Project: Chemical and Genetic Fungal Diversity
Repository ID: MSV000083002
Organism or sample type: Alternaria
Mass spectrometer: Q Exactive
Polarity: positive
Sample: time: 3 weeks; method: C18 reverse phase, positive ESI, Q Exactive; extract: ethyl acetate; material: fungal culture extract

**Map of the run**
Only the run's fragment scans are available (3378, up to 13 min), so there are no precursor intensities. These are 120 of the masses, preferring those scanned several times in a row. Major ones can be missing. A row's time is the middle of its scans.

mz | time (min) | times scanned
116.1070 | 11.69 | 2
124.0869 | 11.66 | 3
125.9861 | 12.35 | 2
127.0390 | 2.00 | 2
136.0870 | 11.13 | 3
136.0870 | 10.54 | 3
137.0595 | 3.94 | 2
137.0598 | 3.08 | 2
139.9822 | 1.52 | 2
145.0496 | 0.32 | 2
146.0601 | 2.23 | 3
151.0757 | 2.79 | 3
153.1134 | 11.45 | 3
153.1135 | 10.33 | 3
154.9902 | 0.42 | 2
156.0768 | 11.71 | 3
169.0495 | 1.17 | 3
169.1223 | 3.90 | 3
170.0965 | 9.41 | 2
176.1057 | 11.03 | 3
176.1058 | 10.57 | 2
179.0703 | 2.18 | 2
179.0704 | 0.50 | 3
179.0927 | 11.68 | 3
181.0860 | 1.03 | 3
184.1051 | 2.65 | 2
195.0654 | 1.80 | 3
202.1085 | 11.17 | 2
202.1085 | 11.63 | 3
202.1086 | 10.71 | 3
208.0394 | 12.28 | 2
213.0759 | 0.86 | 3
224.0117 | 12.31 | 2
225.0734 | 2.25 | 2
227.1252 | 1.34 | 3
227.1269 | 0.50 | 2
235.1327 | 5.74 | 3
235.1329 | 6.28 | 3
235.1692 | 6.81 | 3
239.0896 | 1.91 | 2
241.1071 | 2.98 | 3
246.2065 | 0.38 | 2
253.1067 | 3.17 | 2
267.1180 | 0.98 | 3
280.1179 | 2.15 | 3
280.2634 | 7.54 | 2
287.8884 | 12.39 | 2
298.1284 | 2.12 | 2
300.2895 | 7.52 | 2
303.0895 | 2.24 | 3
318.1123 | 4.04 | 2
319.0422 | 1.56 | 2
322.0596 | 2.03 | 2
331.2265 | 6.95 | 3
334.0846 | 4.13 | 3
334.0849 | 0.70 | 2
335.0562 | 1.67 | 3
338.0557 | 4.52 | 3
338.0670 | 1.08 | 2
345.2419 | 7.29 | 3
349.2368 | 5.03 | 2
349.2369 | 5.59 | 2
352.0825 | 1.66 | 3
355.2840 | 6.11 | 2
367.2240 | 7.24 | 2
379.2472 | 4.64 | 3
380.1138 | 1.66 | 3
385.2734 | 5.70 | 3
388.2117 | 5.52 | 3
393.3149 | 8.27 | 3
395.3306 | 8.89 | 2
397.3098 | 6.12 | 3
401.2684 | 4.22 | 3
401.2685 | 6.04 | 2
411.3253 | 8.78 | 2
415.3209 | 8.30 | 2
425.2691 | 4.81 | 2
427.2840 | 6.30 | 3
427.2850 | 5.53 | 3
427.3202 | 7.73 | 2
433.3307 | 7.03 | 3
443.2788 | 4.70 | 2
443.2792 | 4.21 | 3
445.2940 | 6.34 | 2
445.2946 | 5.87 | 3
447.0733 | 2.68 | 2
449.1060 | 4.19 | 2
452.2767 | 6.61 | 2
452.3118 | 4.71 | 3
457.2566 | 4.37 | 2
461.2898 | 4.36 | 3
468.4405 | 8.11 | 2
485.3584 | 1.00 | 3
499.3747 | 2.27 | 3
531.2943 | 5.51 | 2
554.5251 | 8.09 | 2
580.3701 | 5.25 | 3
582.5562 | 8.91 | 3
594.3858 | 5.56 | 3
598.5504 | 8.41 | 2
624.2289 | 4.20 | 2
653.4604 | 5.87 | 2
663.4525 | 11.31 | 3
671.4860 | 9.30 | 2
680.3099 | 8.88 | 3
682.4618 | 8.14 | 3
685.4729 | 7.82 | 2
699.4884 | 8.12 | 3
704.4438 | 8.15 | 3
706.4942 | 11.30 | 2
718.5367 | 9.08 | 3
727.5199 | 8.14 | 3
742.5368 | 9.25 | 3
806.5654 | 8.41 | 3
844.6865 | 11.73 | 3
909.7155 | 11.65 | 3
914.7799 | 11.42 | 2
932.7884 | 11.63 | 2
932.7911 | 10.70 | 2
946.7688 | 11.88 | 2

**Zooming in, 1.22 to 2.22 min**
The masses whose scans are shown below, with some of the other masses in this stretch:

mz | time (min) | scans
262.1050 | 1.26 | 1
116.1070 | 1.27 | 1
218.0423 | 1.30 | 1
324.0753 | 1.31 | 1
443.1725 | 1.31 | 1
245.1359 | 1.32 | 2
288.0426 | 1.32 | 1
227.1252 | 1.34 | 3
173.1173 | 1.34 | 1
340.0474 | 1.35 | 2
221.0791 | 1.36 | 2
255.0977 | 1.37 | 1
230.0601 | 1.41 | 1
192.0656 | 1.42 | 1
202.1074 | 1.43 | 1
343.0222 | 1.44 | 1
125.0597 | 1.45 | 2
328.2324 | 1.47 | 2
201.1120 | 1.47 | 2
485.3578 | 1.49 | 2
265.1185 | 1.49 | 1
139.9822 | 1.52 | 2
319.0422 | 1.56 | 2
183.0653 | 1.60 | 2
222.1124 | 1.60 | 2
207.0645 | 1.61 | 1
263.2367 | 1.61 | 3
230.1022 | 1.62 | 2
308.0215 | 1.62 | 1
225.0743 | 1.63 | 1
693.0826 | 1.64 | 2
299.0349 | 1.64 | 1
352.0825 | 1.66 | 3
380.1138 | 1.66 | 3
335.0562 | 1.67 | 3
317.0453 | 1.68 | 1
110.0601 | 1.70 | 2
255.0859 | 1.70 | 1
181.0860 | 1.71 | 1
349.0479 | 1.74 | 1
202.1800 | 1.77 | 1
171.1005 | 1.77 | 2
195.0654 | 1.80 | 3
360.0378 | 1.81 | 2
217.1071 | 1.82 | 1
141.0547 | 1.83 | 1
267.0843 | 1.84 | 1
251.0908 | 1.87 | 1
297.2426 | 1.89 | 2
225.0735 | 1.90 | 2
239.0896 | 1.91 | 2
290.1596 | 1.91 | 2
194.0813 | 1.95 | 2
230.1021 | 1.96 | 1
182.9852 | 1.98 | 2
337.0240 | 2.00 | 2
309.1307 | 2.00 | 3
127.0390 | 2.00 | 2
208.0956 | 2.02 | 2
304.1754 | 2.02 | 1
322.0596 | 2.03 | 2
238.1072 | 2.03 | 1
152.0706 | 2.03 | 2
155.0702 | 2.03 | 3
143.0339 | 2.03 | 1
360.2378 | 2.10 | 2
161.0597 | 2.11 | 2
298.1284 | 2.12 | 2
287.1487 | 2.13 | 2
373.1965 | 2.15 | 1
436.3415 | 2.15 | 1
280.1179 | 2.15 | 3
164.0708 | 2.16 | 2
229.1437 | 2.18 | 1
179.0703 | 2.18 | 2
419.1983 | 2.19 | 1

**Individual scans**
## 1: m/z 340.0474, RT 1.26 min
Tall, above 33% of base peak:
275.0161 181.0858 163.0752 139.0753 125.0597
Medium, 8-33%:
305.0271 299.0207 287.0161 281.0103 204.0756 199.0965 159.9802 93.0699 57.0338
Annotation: Fragments with one fitting formula: 125.0597 C7H9O2+, 93.0699 C7H9+, 57.0338 C3H5O+. Formula: undetermined. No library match.

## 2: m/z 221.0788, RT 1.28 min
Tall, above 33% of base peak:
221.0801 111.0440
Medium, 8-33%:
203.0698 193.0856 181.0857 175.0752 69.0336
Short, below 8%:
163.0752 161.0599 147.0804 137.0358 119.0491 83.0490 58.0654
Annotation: The ion at 111.0440 would be the monomer if this is a proton-bound dimer. Fragments with one fitting formula: 111.0440 C6H7O2+, 83.0490 C5H7O+, 69.0336 C4H5O+, 58.0654 C3H8N+. Formula: undetermined. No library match.

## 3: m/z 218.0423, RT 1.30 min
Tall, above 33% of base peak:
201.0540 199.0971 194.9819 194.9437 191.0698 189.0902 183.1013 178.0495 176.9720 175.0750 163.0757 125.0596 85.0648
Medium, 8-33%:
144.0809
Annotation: The ion is C9H9NNaO4+. This scan alone may not settle the call.

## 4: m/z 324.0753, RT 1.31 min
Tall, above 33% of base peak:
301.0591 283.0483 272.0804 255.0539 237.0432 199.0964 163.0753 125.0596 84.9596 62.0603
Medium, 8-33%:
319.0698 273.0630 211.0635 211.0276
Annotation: Reads as calcium adduct ion (CaC13H18NO6+). Estimated probability 0.64.

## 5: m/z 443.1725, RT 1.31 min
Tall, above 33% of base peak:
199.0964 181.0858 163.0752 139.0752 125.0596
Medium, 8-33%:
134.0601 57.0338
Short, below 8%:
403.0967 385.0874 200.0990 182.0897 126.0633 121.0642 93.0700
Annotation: Tentative formulas, best first: C23H28N2O5P+, score 0.69. If right, neutral C23H27N2O5P, [M+H]+. Under C23H28N2O5P+: fragments: 163.0752 C10H11O2+, 139.0752 C8H11O2+, 134.0601 C8H8NO+, 125.0596 C7H9O2+, 121.0642 C8H9O+, 93.0700 C7H9+, 57.0338 C3H5O+. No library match.

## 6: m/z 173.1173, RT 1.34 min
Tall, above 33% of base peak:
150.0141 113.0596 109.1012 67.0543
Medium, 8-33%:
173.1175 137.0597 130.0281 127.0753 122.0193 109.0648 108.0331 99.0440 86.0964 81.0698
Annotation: Precursor loses C2H6O to 127.0753, CH2O2 + H2O to 109.1012. Fragments with one fitting formula: 127.0753 C7H11O2+, 113.0596 C6H9O2+, 109.1012 C8H13+, 99.0440 C5H7O2+, 81.0698 C6H9+, 67.0543 C5H7+. Formula: undetermined. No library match.

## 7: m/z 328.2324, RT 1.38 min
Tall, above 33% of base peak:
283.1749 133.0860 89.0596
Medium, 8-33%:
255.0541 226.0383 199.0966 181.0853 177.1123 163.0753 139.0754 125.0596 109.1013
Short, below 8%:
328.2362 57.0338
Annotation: Tentatively CCOCCOCCOCCOCCOCCOCCO (C14H30O7, [M+NH4]+). Estimated probability 0.56.
Candidates for C14H30O7 [M+NH4]+, with the chance of each: CCOCCOCCOCCOCCOCCOCCO: 0.56; something else: 0.44
Fragment ions: m/z 328.2362 C14H34NO7+ (precursor); m/z 283.1749 C12H27O7+ (loss of C2H7N); m/z 177.1123 C8H17O4+; m/z 163.0753 C10H11O2+; m/z 139.0754 C8H11O2+; m/z 133.0860 C6H13O3+; m/z 125.0596 C7H9O2+; m/z 109.1013 C8H13+; m/z 89.0596 C4H9O2+; m/z 57.0338 C3H5O+

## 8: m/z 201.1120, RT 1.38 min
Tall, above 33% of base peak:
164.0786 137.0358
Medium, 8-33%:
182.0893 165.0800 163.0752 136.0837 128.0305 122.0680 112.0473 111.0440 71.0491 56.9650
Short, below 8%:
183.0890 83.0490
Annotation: Tentative composition C10H17O4+.

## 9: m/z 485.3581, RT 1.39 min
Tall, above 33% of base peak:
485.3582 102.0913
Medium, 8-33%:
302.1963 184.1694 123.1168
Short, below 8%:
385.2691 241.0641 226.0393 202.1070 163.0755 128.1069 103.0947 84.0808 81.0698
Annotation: [M+H]+ of C26H48N2O6, probably CC1(C)CC(OC(=O)CCC(=O)OC2CC(C)(C)N(CCO)C(C)(C)C2)CC(C)(C)N1CCO. Estimated probability 0.72. Class: Piperidines.
Candidates for C26H48N2O6 [M+H]+, with the chance of each: CC1(C)CC(OC(=O)CCC(=O)OC2CC(C)(C)N(CCO)C(C)(C)C2)CC(C)(C)N1CCO: 0.72; CCON1C(C)(C)CC(OC(=O)CCC(=O)OC2CC(C)(C)N(OCC)C(C)(C)C2)CC1(C)C: 0.04; something else: 0.24
Fragment ions: m/z 485.3582 C26H49N2O6+ (precursor); m/z 302.1963 C15H28NO5+ (loss of C11H21NO); m/z 184.1694 C11H22NO+; m/z 163.0755 C10H11O2+; m/z 128.1069 C7H14NO+; m/z 123.1168 C9H15+; m/z 102.0913 C5H12NO+; m/z 84.0808 C5H10N+ tetrahydropyridinium (piperidine type)

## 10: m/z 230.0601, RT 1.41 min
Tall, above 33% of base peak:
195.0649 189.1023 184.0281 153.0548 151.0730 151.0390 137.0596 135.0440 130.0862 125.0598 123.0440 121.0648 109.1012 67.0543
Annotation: Fragments with one fitting formula: 153.0548 C8H9O3+, 130.0862 C6H12NO2+, 125.0598 C7H9O2+, 123.0440 C7H7O2+, 67.0543 C5H7+. Formula: undetermined. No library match.

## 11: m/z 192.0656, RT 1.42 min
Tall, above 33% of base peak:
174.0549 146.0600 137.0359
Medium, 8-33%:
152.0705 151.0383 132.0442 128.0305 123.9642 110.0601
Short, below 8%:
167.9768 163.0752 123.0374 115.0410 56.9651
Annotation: Tentatively (2-oxo-2,3-dihydro-1H-indol-3-yl)acetic acid, O=C(O)CC1C(O)=Nc2ccccc21 (C10H9NO3, [M+H]+). Estimated probability 0.58.
Candidates for C10H9NO3 [M+H]+, with the chance of each: (2-oxo-2,3-dihydro-1H-indol-3-yl)acetic acid, O=C(O)CC1C(O)=Nc2ccccc21: 0.58; 2-(4H-1,4-benzoxazin-2-yl)acetic acid, O=C(O)CC1=CNc2ccccc2O1: 0.06; something else: 0.36
Fragment ions: m/z 174.0549 C10H8NO2+ (loss of H2O); m/z 151.0383 C8H7O3+ (loss of C2H3N); m/z 146.0600 C9H8NO+ (loss of CH2O2); m/z 132.0442 C8H6NO+ (loss of C2H4O2); m/z 110.0601 C6H8NO+ (loss of C4H2O2)

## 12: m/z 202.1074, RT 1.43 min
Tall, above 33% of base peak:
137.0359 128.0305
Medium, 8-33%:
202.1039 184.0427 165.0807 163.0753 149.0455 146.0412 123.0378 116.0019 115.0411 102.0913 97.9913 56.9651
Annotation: Tentative composition C9H16NO4+. This scan alone may not settle the call. Some main peaks are unassigned, so the spectrum may be mixed.

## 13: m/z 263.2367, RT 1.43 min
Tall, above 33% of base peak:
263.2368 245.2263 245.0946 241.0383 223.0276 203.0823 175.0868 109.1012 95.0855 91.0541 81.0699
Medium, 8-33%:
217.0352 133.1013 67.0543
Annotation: The ion is C18H31O+. Estimated probability 1.00.
Fragment ions: m/z 263.2368 C18H31O+ (precursor); m/z 245.2263 C18H29+ (loss of H2O); m/z 133.1013 C10H13+ (loss of C8H18O); m/z 109.1012 C8H13+ (loss of C10H18O); m/z 95.0855 C7H11+ (loss of C11H20O); m/z 91.0541 C7H7+ (loss of C11H24O); m/z 81.0699 C6H9+ (loss of C12H22O); m/z 67.0543 C5H7+ (loss of C13H24O)

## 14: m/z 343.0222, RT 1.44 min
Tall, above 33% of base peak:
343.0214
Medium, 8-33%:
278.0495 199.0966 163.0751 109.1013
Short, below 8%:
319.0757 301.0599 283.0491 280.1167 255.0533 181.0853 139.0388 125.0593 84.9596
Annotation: Reads as calcium adduct ion (CaC8H16N2O8Cl+). Estimated probability 0.53.

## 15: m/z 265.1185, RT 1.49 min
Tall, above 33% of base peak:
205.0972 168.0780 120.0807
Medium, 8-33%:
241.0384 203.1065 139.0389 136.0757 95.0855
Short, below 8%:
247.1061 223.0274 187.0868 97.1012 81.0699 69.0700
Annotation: Tentative composition C13H17N2O4+. Estimated probability 0.63.
Fragment ions: m/z 205.0972 C11H13N2O2+ (loss of C2H4O2); m/z 187.0868 C11H11N2O+ (loss of C2H6O3); m/z 168.0780 C9H12O3+•; m/z 139.0389 C7H7O3+ (loss of C6H10N2O); m/z 136.0757 C8H10NO+ (loss of C5H7NO3); m/z 120.0807 C8H10N+ (loss of C5H7NO4); m/z 97.1012 C7H13+ (loss of C6H4N2O4); m/z 95.0855 C7H11+ (loss of C6H6N2O4); m/z 81.0699 C6H9+ (loss of C7H8N2O4); m/z 69.0700 C5H9+ (loss of C8H8N2O4)

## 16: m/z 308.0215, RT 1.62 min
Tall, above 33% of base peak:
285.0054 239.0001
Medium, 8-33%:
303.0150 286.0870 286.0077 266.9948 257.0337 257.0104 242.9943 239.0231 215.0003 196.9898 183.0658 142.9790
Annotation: Reads as metal adduct ion. Estimated probability 0.51.

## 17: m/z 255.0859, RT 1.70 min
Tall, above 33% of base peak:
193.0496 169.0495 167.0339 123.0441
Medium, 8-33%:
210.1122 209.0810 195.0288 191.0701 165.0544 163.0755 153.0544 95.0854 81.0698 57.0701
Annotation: C12H15O6+; most likely C12H14O6 as [M+H]+. No structure assigned. Estimated probability 0.97.
Candidates for C12H14O6 [M+H]+, with the chance of each: CC(O)CC(=O)c1c(O)cc(O)cc1CC(=O)O (in silico): 0.11; something else: 0.89
Fragment ions: m/z 209.0810 C11H13O4+ (loss of CH2O2); m/z 195.0288 C9H7O5+ (loss of C3H8O); m/z 193.0496 C10H9O4+ (loss of C2H6O2); m/z 191.0701 C11H11O3+ (loss of CH2O2 + H2O); m/z 169.0495 C8H9O4+ (loss of C4H6O2); m/z 167.0339 C8H7O4+ (loss of C4H8O2); m/z 165.0544 C9H9O3+ (loss of C3H6O3); m/z 163.0755 C10H11O2+ (loss of C2H4O4); m/z 153.0544 C8H9O3+ (loss of C4H6O3); m/z 123.0441 C7H7O2+ (loss of C5H8O4); m/z 95.0854 C7H11+ (loss of C5H4O6); m/z 81.0698 C6H9+ (loss of C6H6O6); m/z 57.0701 C4H9+ (loss of C8H6O6)

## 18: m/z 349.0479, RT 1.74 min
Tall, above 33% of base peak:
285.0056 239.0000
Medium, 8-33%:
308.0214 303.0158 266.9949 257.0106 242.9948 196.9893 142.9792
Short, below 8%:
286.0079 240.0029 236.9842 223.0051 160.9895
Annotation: Reads as iron adduct ion (FeC14H17N2O5+). Estimated probability 0.69.

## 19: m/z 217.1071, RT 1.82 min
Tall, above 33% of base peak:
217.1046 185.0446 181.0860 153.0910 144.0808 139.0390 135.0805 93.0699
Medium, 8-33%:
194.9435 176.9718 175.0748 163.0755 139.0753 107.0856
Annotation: C10H17O5+; most likely C10H16O5 as [M+H]+. No structure assigned. Estimated probability 0.97.
Fragment ions: m/z 217.1046 C10H17O5+ (precursor); m/z 181.0860 C10H13O3+ (loss of 2 H2O); m/z 163.0755 C10H11O2+ (loss of 3 H2O); m/z 153.0910 C9H13O2+ (loss of CH2O2 + H2O); m/z 139.0753 C8H11O2+ (loss of C2H6O3); m/z 139.0390 C7H7O3+; m/z 135.0805 C9H11O+; m/z 107.0856 C8H11+ (loss of C2H6O5); m/z 93.0699 C7H9+ (loss of C3H8O5)

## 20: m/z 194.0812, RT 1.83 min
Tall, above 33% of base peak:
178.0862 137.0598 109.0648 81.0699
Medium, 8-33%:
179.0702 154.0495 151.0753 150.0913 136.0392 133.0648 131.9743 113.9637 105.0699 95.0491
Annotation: The ion is C10H12NO3+. Estimated probability 0.96.
Fragment ions: m/z 154.0495 C7H8NO3+ (loss of C3H4); m/z 151.0753 C9H11O2+ (loss of HNCO); m/z 150.0913 C9H12NO+ (loss of CO2); m/z 137.0598 C8H9O2+ (loss of C2H3NO); m/z 136.0392 C7H6NO2+ (loss of C3H6O); m/z 133.0648 C9H9O+ (loss of CH3NO2); m/z 109.0648 C7H9O+ (loss of C3H3NO2); m/z 105.0699 C8H9+ (loss of C2H3NO3); m/z 95.0491 C6H7O+ (loss of C4H5NO2); m/z 81.0699 C6H9+ (loss of C4H3NO3)

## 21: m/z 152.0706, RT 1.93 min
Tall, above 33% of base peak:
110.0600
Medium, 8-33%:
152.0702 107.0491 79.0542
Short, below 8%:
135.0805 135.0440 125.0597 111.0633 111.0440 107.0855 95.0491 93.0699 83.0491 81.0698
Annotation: The ion is C8H10NO2+. Estimated probability 1.00.
Fragment ions: m/z 152.0702 C8H10NO2+ (precursor); m/z 135.0440 C8H7O2+ (loss of NH3); m/z 110.0600 C6H8NO+ (loss of C2H2O); m/z 107.0491 C7H7O+ (loss of CH3NO); m/z 93.0699 C7H9+ (loss of CHNO2); m/z 79.0542 C6H7+ (loss of C2H3NO2)

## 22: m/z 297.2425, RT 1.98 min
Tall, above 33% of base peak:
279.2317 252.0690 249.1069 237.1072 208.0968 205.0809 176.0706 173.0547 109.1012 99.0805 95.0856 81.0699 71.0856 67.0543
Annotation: The ion is C18H33O3+. Estimated probability 1.00.
Fragment ions: m/z 279.2317 C18H31O2+ (loss of H2O); m/z 109.1012 C8H13+ (loss of C10H20O3); m/z 99.0805 C6H11O+ (loss of C12H22O2); m/z 95.0856 C7H11+; m/z 81.0699 C6H9+; m/z 71.0856 C5H11+; m/z 67.0543 C5H7+

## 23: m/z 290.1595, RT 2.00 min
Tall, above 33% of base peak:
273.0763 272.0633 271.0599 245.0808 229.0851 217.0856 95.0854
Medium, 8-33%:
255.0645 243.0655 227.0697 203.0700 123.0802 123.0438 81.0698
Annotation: The ion is C13H24NO6+. This scan alone may not settle the call. Some main peaks are unassigned, so the spectrum may be mixed.

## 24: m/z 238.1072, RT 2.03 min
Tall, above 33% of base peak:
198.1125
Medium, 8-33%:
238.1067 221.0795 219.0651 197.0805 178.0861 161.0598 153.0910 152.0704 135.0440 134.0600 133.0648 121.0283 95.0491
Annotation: The ion is C12H16NO4+. Estimated probability 0.98.
Fragment ions: m/z 238.1067 C12H16NO4+ (precursor); m/z 197.0805 C10H13O4+ (loss of C2H3N); m/z 178.0861 C10H12NO2+ (loss of C2H4O2); m/z 161.0598 C10H9O2+ (loss of C2H7NO2); m/z 153.0910 C9H13O2+ (loss of C3H3NO2); m/z 152.0704 C8H10NO2+ (loss of C4H6O2); m/z 135.0440 C8H7O2+ (loss of C4H9NO2); m/z 134.0600 C8H8NO+ (loss of C4H8O3); m/z 133.0648 C9H9O+ (loss of C3H7NO3); m/z 121.0283 C7H5O2+ (loss of C5H11NO2); m/z 95.0491 C6H7O+ (loss of C6H9NO3)

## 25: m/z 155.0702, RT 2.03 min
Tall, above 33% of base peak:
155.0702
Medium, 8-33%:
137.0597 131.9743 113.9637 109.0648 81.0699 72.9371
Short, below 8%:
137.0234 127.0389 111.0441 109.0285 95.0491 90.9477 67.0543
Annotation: C8H11O3+; most likely C8H10O3 as [M+H]+. No structure assigned.

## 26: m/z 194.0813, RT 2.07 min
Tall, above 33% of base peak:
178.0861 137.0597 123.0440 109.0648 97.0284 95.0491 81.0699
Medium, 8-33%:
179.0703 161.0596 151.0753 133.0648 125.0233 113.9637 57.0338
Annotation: Tentative composition C10H12NO3+. This scan alone may not settle the call. Estimated probability 0.88.
Fragment ions: m/z 151.0753 C9H11O2+ (loss of HNCO); m/z 137.0597 C8H9O2+ (loss of C2H3NO); m/z 133.0648 C9H9O+ (loss of CH3NO2); m/z 125.0233 C6H5O3+ (loss of C4H7N); m/z 123.0440 C7H7O2+ (loss of C3H5NO); m/z 109.0648 C7H9O+ (loss of C3H3NO2); m/z 97.0284 C5H5O2+ (loss of C5H7NO); m/z 95.0491 C6H7O+ (loss of C4H5NO2); m/z 81.0699 C6H9+ (loss of C4H3NO3); m/z 57.0338 C3H5O+ (loss of C7H7NO2)

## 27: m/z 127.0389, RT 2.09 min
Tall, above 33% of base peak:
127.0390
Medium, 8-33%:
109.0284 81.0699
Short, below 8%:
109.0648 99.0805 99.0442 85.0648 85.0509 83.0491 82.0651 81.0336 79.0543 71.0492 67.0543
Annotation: Precursor loses H2O to 109.0284, CO to 99.0442, CO2 to 83.0491, CH2O2 to 81.0336. Fragments with one fitting formula: 109.0284 C6H5O2+, 99.0442 C5H7O2+, 83.0491 C5H7O+, 81.0336 C5H5O+, 79.0543 C6H7+, 71.0492 C4H7O+, 67.0543 C5H7+. Formula: undetermined. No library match.

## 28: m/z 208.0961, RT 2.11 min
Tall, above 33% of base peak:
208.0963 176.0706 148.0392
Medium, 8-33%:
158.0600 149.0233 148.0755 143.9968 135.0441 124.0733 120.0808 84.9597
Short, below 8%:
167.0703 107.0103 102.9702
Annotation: Tentative composition C11H14NO3+. Estimated probability 0.78.
Fragment ions: m/z 208.0963 C11H14NO3+ (precursor); m/z 176.0706 C10H10NO2+ (loss of CH4O); m/z 167.0703 C9H11O3+ (loss of C2H3N); m/z 158.0600 C10H8NO+; m/z 149.0233 C8H5O3+ (loss of C3H9N); m/z 148.0755 C9H10NO+ (loss of C2H4O2); m/z 148.0392 C8H6NO2+ (loss of C3H8O); m/z 135.0441 C8H7O2+ (loss of C3H7NO); m/z 120.0808 C8H10N+ (loss of C3H4O3)

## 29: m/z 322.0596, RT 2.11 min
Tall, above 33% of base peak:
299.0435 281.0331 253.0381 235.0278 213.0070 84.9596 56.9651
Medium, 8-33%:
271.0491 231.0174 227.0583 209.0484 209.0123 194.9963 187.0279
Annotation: Reads as calcium adduct ion (CaC13H16NO6+). Estimated probability 0.72.

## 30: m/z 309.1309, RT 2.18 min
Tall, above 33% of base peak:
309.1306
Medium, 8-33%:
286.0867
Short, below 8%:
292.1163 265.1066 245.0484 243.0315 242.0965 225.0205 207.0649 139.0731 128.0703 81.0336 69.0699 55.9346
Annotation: The ion is C14H22NaO6+. This scan alone may not settle the call.

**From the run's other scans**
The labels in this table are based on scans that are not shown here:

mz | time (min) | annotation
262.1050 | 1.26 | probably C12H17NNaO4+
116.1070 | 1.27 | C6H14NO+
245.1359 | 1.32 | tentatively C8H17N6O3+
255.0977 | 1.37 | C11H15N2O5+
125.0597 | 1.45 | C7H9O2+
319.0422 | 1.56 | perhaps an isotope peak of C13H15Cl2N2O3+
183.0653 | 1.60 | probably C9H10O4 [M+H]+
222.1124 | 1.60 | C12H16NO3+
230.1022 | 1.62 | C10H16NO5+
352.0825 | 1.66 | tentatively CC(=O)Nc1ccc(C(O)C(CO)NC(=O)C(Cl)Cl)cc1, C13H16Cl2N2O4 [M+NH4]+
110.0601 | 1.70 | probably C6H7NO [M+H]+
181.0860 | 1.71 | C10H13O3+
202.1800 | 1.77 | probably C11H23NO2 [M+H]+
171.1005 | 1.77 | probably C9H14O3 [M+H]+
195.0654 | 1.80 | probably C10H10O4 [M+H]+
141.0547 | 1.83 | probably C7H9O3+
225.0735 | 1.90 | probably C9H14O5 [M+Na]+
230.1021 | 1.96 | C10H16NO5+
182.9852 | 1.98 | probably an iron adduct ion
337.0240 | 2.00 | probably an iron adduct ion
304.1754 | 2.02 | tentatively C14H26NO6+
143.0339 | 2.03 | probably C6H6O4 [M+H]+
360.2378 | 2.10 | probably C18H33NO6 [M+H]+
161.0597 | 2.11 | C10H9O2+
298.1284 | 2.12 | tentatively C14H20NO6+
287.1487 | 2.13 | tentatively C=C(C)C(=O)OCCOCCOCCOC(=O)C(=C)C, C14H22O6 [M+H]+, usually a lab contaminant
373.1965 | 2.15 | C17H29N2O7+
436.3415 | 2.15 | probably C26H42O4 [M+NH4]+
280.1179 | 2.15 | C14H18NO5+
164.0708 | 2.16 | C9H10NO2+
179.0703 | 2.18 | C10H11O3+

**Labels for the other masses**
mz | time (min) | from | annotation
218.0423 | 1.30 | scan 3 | probably C9H9NNaO4+
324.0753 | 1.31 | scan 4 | probably a calcium adduct ion
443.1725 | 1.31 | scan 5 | unknown
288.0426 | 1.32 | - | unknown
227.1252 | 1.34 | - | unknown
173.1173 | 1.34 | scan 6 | unknown
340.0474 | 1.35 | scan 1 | unknown
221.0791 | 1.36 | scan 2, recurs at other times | unknown (perhaps background, or a peak's tail)
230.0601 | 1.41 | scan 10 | unknown
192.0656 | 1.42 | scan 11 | tentatively (2-oxo-2,3-dihydro-1H-indol-3-yl)acetic acid, C10H9NO3 [M+H]+
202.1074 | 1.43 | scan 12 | tentatively C9H16NO4+ (the spectrum may be mixed)
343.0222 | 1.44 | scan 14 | probably a calcium adduct ion
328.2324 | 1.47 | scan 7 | tentatively CCOCCOCCOCCOCCOCCOCCO, C14H30O7 [M+NH4]+, usually a lab contaminant
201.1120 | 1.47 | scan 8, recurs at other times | tentatively C10H17O4+ (perhaps background, or a peak's tail)
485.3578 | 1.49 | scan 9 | likely CC1(C)CC(OC(=O)CCC(=O)OC2CC(C)(C)N(CCO)C(C)(C)C2)CC(C)(C)N1CCO, C26H48N2O6 [M+H]+, usually a lab contaminant
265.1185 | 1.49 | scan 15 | tentatively C13H17N2O4+
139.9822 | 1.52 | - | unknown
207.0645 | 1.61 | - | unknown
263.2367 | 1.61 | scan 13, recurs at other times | C18H31O+ (perhaps background, or a peak's tail)
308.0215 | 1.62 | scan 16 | probably a metal adduct ion
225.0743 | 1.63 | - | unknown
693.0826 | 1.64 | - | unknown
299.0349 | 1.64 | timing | probably [M+H-2H2O]+ of the molecule that gives 352.0825 (tentatively CC(=O)Nc1ccc(C(O)C(CO)NC(=O)C(Cl)Cl)cc1)
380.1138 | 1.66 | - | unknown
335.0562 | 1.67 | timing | probably [M+H]+ of the molecule that gives 352.0825 (tentatively CC(=O)Nc1ccc(C(O)C(CO)NC(=O)C(Cl)Cl)cc1)
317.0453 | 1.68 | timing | probably [M+H-H2O]+ of the molecule that gives 352.0825 (tentatively CC(=O)Nc1ccc(C(O)C(CO)NC(=O)C(Cl)Cl)cc1)
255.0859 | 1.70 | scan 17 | probably C12H14O6 [M+H]+
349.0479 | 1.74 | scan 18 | probably an iron adduct ion
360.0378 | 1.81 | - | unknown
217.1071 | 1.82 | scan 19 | probably C10H16O5 [M+H]+
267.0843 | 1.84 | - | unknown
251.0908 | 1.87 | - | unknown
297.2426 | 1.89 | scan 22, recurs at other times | C18H33O3+ (perhaps background, or a peak's tail)
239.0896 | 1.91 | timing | probably [M+Na]+ of the molecule that gives 217.1071 (C10H16O5)
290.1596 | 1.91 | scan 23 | probably C13H24NO6+ (the spectrum may be mixed)
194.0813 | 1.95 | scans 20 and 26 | C10H12NO3+
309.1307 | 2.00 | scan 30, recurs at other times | probably C14H22NaO6+ (perhaps background, or a peak's tail)
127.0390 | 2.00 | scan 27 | unknown
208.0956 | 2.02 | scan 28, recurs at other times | tentatively C11H14NO3+ (perhaps background, or a peak's tail)
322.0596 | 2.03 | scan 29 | probably a calcium adduct ion
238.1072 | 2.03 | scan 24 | C12H16NO4+
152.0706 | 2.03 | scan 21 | C8H10NO2+
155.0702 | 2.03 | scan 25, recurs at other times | probably C8H10O3 [M+H]+ (perhaps background, or a peak's tail)
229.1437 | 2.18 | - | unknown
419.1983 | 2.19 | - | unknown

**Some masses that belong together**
- At 1.66 min, 4 masses probably come from one molecule, tentatively CC(=O)Nc1ccc(C(O)C(CO)NC(=O)C(Cl)Cl)cc1 (C13H16Cl2N2O4): 352.0825 [M+NH4]+, 335.0562 [M+H]+, 317.0453 [M+H-H2O]+ and 299.0349 [M+H-2H2O]+.
- At 1.82 min, 2 masses probably come from one molecule, C10H16O5: 217.1071 [M+H]+ and 239.0896 [M+Na]+.